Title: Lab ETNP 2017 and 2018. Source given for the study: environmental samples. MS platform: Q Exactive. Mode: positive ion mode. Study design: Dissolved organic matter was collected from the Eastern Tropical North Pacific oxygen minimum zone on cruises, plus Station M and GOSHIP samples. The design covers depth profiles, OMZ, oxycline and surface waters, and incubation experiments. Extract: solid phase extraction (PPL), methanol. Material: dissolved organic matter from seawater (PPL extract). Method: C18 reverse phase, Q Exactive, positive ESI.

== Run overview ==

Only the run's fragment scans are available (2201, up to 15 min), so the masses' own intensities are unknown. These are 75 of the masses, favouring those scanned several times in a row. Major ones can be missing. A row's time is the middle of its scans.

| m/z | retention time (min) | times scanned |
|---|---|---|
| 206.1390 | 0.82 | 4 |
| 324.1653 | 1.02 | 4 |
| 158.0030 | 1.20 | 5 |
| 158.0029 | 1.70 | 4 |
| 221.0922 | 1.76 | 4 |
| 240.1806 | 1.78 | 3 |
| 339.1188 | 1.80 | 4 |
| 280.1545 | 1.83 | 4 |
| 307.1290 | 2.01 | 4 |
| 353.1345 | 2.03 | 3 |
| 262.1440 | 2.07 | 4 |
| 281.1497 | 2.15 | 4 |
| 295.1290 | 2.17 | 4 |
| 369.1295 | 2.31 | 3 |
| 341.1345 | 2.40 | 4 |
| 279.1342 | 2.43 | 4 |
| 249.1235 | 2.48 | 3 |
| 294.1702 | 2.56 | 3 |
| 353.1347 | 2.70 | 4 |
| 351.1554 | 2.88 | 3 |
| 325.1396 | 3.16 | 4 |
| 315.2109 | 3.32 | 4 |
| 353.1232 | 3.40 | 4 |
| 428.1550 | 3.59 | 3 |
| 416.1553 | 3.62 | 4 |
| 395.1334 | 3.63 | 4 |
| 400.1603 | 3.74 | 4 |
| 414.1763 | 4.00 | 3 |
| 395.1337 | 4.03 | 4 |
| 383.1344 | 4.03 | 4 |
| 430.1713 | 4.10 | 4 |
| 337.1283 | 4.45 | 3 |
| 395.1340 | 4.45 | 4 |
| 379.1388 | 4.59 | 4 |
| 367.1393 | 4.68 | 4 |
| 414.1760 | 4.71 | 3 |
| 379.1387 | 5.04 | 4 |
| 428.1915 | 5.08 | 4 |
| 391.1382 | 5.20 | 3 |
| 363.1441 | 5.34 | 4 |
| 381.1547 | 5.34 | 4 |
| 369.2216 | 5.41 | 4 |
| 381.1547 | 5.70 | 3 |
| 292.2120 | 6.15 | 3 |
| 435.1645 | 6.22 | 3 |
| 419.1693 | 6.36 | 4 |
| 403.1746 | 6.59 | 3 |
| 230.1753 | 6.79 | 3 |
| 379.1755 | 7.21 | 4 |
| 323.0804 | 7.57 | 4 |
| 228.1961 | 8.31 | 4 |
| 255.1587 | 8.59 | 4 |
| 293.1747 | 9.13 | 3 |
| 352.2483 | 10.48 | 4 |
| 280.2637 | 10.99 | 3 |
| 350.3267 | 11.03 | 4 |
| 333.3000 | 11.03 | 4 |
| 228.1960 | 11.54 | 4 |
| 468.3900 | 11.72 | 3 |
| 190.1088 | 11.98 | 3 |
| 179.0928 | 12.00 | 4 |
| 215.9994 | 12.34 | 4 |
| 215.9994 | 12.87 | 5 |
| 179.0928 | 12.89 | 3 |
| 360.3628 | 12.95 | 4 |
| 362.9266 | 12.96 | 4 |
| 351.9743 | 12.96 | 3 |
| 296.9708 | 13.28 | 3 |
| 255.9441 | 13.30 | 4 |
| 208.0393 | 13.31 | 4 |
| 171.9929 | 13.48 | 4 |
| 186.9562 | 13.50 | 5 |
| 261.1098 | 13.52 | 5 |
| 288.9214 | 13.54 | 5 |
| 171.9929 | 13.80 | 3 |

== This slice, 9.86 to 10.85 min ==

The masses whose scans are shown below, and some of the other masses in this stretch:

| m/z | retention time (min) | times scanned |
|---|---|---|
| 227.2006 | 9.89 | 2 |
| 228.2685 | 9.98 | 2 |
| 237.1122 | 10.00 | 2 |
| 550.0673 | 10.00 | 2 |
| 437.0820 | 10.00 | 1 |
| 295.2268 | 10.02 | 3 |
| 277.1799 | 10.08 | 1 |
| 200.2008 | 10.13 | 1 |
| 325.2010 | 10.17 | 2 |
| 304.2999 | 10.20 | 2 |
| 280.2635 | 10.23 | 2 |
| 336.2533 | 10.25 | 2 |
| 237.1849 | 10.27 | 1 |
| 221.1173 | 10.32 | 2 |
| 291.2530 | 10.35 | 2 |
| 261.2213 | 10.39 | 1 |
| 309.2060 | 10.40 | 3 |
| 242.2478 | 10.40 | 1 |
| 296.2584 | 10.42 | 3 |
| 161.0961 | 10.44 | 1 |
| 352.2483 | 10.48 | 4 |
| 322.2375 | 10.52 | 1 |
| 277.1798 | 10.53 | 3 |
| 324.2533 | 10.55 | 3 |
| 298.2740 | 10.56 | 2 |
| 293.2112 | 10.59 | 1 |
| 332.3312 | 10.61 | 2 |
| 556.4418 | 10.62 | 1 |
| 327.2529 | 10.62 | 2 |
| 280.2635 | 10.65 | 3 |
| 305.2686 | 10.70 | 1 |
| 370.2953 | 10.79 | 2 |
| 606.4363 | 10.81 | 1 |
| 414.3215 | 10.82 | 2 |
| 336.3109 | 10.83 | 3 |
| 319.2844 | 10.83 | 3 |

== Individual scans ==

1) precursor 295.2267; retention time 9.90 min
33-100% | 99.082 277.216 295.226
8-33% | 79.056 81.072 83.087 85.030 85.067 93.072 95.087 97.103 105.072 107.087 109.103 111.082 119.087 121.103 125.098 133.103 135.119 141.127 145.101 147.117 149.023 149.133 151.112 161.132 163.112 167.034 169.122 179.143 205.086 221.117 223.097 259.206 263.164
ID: The ion is C18H31O3+. Some main peaks are unassigned, so the spectrum may be mixed.

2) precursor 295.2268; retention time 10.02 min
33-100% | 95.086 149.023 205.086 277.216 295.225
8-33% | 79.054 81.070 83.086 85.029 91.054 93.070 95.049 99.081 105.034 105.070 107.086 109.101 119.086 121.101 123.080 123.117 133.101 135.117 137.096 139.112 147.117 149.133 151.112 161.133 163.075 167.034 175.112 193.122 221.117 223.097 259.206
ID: Likely formula C18H30O3 ([M+H]+, ion C18H31O3+). Estimated probability 0.88.
Peaks:
79.054 C6H7+
81.070 C6H9+
83.086 C6H11+
85.029 C4H5O2+
91.054 C7H7+
93.070 C7H9+
95.049 C6H7O+
95.086 C7H11+
99.081 C6H11O+
105.034 C7H5O+
105.070 C8H9+
107.086 C8H11+
109.101 C8H13+
119.086 C9H11+
121.101 C9H13+
123.080 C8H11O+
123.117 C9H15+
133.101 C10H13+
135.117 C10H15+
137.096 C9H13O+
139.112 C9H15O+
147.117 C11H15+
149.133 C11H17+
151.112 C10H15O+
161.133 C12H17+
193.122 C12H17O2+
259.206 C18H27O+ loss of 2 H2O
277.216 C18H29O2+ loss of H2O
295.225 precursor

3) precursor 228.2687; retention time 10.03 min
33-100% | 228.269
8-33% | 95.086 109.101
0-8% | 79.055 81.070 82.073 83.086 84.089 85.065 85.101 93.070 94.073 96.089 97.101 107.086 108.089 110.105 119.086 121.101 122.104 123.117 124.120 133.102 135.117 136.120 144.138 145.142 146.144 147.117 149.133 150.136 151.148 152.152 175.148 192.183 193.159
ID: Best ion formula, uncertain: C15H34N+.

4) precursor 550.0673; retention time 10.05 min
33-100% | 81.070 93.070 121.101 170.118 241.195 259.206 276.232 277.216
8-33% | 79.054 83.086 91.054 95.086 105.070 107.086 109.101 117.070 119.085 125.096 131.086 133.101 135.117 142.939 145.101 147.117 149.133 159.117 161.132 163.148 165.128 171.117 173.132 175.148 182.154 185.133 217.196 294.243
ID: Fragments with one fitting formula: 173.132 C13H17+, 171.117 C13H15+, 170.118 C9H16NO2+, 165.128 C11H17O+, 163.148 C12H19+, 161.132 C12H17+, 159.117 C12H15+, 149.133 C11H17+, 147.117 C11H15+, 145.101 C11H13+, 135.117 C10H15+, 133.101 C10H13+, 131.086 C10H11+, 125.096 C8H13O+, 121.101 C9H13+, 119.085 C9H11+, 117.070 C9H9+, 109.101 C8H13+, 107.086 C8H11+, 105.070 C8H9+, 95.086 C7H11+, 93.070 C7H9+, 91.054 C7H7+, 83.086 C6H11+, 81.070 C6H9+, 79.054 C6H7+. Formula: undetermined. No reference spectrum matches.

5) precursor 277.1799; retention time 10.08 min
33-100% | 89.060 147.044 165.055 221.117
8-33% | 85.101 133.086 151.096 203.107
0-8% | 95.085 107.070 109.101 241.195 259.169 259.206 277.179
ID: Tentatively 3,5-Di-tert-butyl-4-hydroxycinnamic acid, (E)-, CC(C)(C)c1cc(C=CC(=O)O)cc(C(C)(C)C)c1O or a related isomer (C17H24O3, [M+H]+). Estimated probability 0.50.
Ranked candidates for C17H24O3 [M+H]+:
0.17 3,5-Di-tert-butyl-4-hydroxycinnamic acid, (E)-, CC(C)(C)c1cc(C=CC(=O)O)cc(C(C)(C)C)c1O
0.83 none of these
Peaks:
85.101 C6H13+
147.044 C9H7O2+
165.055 C9H9O3+
203.107 C13H15O2+ loss of C4H10O
221.117 C13H17O3+ loss of C4H8
259.169 C17H23O2+ loss of H2O
277.179 precursor

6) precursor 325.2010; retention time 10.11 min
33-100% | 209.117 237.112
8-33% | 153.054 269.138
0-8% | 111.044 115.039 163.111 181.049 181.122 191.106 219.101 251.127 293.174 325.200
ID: Likely formula C18H28O5 ([M+H]+, ion C18H29O5+). Estimated probability 0.84.
Peaks:
111.044 C6H7O2+
153.054 C8H9O3+
181.049 C9H9O4+
191.106 C12H15O2+
209.117 C12H17O3+
237.112 C13H17O4+ loss of C5H12O
269.138 C14H21O5+ loss of C4H8
325.200 precursor

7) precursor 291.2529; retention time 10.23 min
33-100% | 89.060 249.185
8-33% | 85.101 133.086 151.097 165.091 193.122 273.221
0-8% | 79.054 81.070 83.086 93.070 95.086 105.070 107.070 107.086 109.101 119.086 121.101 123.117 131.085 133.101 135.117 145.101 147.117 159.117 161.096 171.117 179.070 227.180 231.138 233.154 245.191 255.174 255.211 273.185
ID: Likely formula C16H34O4 ([M+H]+, ion C16H35O4+).

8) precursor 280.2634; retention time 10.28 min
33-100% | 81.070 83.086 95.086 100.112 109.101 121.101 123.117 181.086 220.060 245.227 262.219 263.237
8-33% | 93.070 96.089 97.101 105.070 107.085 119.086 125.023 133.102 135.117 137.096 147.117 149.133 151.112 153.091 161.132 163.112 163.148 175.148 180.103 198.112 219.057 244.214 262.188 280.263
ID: A weak lead: FA 18:2 amide, C18H33NO, [M+H]+. Estimated probability 0.59.
Peaks:
81.070 C6H9+
83.086 C6H11+
93.070 C7H9+
95.086 C7H11+
97.101 C7H13+
100.112 C6H14N+
105.070 C8H9+
107.085 C8H11+
109.101 C8H13+
119.086 C9H11+
121.101 C9H13+
123.117 C9H15+
133.102 C10H13+
135.117 C10H15+
137.096 C9H13O+
147.117 C11H15+
149.133 C11H17+
151.112 C10H15O+
163.148 C12H19+
245.227 C18H29+ loss of H2O + NH3
263.237 C18H31O+ loss of NH3
280.263 precursor

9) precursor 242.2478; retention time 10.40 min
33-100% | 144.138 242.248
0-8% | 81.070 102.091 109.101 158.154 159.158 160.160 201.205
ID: Likely formula C15H31NO ([M+H]+, ion C15H32NO+). Estimated probability 0.99.
Peaks:
144.138 C8H18NO+ loss of C7H14
242.248 precursor

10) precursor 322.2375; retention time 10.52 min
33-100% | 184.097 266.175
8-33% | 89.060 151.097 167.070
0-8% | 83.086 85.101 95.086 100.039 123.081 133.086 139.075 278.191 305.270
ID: Likely formula C19H31NO3 ([M+H]+, ion C19H32NO3+). Estimated probability 0.89.
Peaks:
85.101 C6H13+
100.039 C4H6NO2+
139.075 C8H11O2+
167.070 C9H11O3+
184.097 C9H14NO3+
266.175 C15H24NO3+ loss of C4H8

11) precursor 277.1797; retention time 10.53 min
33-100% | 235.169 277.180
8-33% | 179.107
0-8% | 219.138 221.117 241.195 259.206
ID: Likely formula C17H24O3 ([M+H]+, ion C17H25O3+). Estimated probability 0.74.
Ranked candidates for C17H24O3 [M+H]+:
0.09 (3,6-ditert-butyl-2-formylphenyl) acetate, CC(=O)Oc1c(C(C)(C)C)ccc(C(C)(C)C)c1C=O
0.04 (2,6-ditert-butyl-4-formylphenyl) acetate, CC(=O)Oc1c(C(C)(C)C)cc(C=O)cc1C(C)(C)C
0.03 CC(=O)OC=C1C=C(C(C)(C)C)C(=O)C(C(C)(C)C)=C1
0.84 none of these
Peaks:
179.107 C11H15O2+ loss of C6H10O
235.169 C15H23O2+ loss of C2H2O
277.180 precursor

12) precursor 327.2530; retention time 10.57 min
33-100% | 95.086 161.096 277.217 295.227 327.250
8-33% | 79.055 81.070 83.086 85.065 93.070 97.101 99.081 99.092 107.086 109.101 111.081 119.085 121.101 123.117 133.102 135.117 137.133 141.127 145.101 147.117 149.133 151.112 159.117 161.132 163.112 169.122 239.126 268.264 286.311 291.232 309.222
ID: Neutral losses: CH4O to 295.227, 2 H2O to 291.232. Formula candidates: C19H35O4+, score 0.82. The first would be C19H34O4 as [M+H]+. Under C19H35O4+: peaks explained: 295.227 C18H31O3+, 291.232 C19H31O2+, 277.217 C18H29O2+, 169.122 C10H17O2+, 163.112 C11H15O+, 161.132 C12H17+, 161.096 C11H13O+, 159.117 C12H15+, 151.112 C10H15O+, 149.133 C11H17+, 147.117 C11H15+, 145.101 C11H13+, 141.127 C9H17O+, 137.133 C10H17+, 135.117 C10H15+, 133.102 C10H13+, 123.117 C9H15+, 121.101 C9H13+, 119.085 C9H11+, 111.081 C7H11O+, 109.101 C8H13+, 107.086 C8H11+, 99.081 C6H11O+, 97.101 C7H13+, 95.086 C7H11+, 93.070 C7H9+, 85.065 C5H9O+, 83.086 C6H11+, 81.070 C6H9+, 79.055 C6H7+. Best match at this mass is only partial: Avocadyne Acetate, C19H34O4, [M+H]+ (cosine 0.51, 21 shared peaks). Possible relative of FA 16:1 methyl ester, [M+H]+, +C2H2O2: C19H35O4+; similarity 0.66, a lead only.

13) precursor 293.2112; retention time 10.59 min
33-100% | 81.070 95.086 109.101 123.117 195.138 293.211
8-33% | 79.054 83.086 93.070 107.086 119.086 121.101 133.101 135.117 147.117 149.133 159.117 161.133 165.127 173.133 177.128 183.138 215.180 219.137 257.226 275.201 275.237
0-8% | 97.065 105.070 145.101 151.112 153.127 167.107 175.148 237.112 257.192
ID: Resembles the [M+H]+ spectrum of 1-methyl-4-(6-methylhept-5-en-2-yl)-2,3-dioxabicyclo[2.2.2]oct-5-ene (CC(C)=CCCC(C)C12C=CC(C)(CC1)OO2, m/z 237.1849); the precursor differs by +C3H4O. Formula C18H28O3, [M+H]+. Treat the relationship as a lead only.
Peaks:
79.054 C6H7+
81.070 C6H9+
83.086 C6H11+
93.070 C7H9+
95.086 C7H11+
97.065 C6H9O+
105.070 C8H9+
107.086 C8H11+
109.101 C8H13+
119.086 C9H11+
121.101 C9H13+
123.117 C9H15+
133.101 C10H13+
135.117 C10H15+
145.101 C11H13+
147.117 C11H15+
149.133 C11H17+
151.112 C10H15O+
153.127 C10H17O+
159.117 C12H15+
161.133 C12H17+
165.127 C11H17O+
167.107 C10H15O2+
175.148 C13H19+
177.128 C12H17O+
195.138 C12H19O2+ loss of C6H10O
219.137 C14H19O2+ loss of C4H10O
275.201 C18H27O2+ loss of H2O
293.211 precursor

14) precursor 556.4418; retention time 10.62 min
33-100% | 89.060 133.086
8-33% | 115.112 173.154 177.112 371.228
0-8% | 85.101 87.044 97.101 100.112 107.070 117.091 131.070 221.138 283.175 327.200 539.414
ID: Likely Octaethylene glycol monododecyl ether, CCCCCCCCCCCCOCCOCCOCCOCCOCCOCCOCCOCCO or a close isomer (C28H58O9, [M+NH4]+). Estimated probability 0.72.
Peaks:
85.101 C6H13+
87.044 C4H7O2+
89.060 C4H9O2+
115.112 C7H15O+
117.091 C6H13O2+
133.086 C6H13O3+
173.154 C10H21O2+
177.112 C8H17O4+
283.175 C12H27O7+
371.228 C16H35O9+

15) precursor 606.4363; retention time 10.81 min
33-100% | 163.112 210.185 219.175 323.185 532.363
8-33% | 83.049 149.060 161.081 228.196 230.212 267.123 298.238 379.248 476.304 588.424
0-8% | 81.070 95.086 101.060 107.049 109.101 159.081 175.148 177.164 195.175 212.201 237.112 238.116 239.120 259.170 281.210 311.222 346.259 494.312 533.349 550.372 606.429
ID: Likely formula C35H59NO7 ([M+H]+, ion C35H60NO7+). Estimated probability 0.79.
Peaks:
83.049 C5H7O+
95.086 C7H11+
101.060 C5H9O2+
107.049 C7H7O+
149.060 C9H9O2+
159.081 C11H11O+
161.081 C7H13O4+
163.112 C11H15O+
175.148 C13H19+
177.164 C13H21+
210.185 C13H24NO+
219.175 C15H23O+
228.196 C13H26NO2+
230.212 C13H28NO2+
237.112 C13H17O4+
267.123 C14H19O5+
298.238 C17H32NO3+
311.222 C18H31O4+
323.185 C18H27O5+
379.248 C22H35O5+
532.363 C31H50NO6+ loss of C4H10O
533.349 C31H49O7+ loss of C4H11N

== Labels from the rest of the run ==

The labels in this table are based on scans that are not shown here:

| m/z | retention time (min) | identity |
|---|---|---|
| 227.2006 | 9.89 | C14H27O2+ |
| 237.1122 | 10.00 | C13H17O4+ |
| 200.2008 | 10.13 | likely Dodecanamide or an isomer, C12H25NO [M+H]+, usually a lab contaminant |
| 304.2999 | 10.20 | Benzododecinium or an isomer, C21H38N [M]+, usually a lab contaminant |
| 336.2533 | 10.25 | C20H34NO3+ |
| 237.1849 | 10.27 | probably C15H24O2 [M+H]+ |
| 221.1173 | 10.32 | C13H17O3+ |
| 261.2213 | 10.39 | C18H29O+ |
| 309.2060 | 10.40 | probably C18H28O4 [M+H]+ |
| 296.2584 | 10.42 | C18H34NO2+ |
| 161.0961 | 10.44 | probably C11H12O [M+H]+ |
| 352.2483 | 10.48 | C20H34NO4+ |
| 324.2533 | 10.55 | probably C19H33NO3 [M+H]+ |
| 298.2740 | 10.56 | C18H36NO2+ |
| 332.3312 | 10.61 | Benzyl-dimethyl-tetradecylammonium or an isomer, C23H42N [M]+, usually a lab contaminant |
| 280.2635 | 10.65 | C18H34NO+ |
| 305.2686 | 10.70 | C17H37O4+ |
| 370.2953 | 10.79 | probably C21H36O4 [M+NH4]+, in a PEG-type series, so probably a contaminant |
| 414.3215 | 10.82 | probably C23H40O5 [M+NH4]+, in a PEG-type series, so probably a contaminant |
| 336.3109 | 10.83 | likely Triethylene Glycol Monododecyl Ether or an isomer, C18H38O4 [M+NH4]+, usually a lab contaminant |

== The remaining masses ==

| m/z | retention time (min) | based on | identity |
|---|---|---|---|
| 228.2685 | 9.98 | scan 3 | tentatively C15H34N+ |
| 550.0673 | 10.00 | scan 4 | unassigned |
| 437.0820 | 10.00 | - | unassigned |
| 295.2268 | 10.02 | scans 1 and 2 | probably C18H30O3 [M+H]+ |
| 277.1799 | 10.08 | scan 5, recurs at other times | tentatively 3,5-Di-tert-butyl-4-hydroxycinnamic acid, (E)- or an isomer, C17H24O3 [M+H]+, usually a lab contaminant (perhaps background, or a peak's tail) |
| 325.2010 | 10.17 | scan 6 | probably C18H28O5 [M+H]+ |
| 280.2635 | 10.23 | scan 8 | tentatively FA 18:2 amide, C18H33NO [M+H]+ |
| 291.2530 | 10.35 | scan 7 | probably C16H34O4 [M+H]+ |
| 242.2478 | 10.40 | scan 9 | probably C15H31NO [M+H]+ |
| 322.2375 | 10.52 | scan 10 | probably C19H31NO3 [M+H]+ |
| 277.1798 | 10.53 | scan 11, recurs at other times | probably C17H24O3 [M+H]+ (perhaps background, or a peak's tail) |
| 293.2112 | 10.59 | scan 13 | probably C18H28O3 [M+H]+ |
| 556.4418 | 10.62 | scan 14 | likely Octaethylene glycol monododecyl ether or an isomer, C28H58O9 [M+NH4]+, usually a lab contaminant |
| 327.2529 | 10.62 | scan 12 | unassigned |
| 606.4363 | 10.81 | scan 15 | probably C35H59NO7 [M+H]+ |
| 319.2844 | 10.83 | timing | probably [M+H]+ of the molecule that gives 336.3109 (likely Triethylene Glycol Monododecyl Ether or an isomer), usually a lab contaminant |

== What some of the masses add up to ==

- At 10.83 min, 2 masses probably come from one molecule, likely Triethylene Glycol Monododecyl Ether or an isomer (C18H38O4), usually a lab contaminant: 336.3109 [M+NH4]+ and 319.2844 [M+H]+.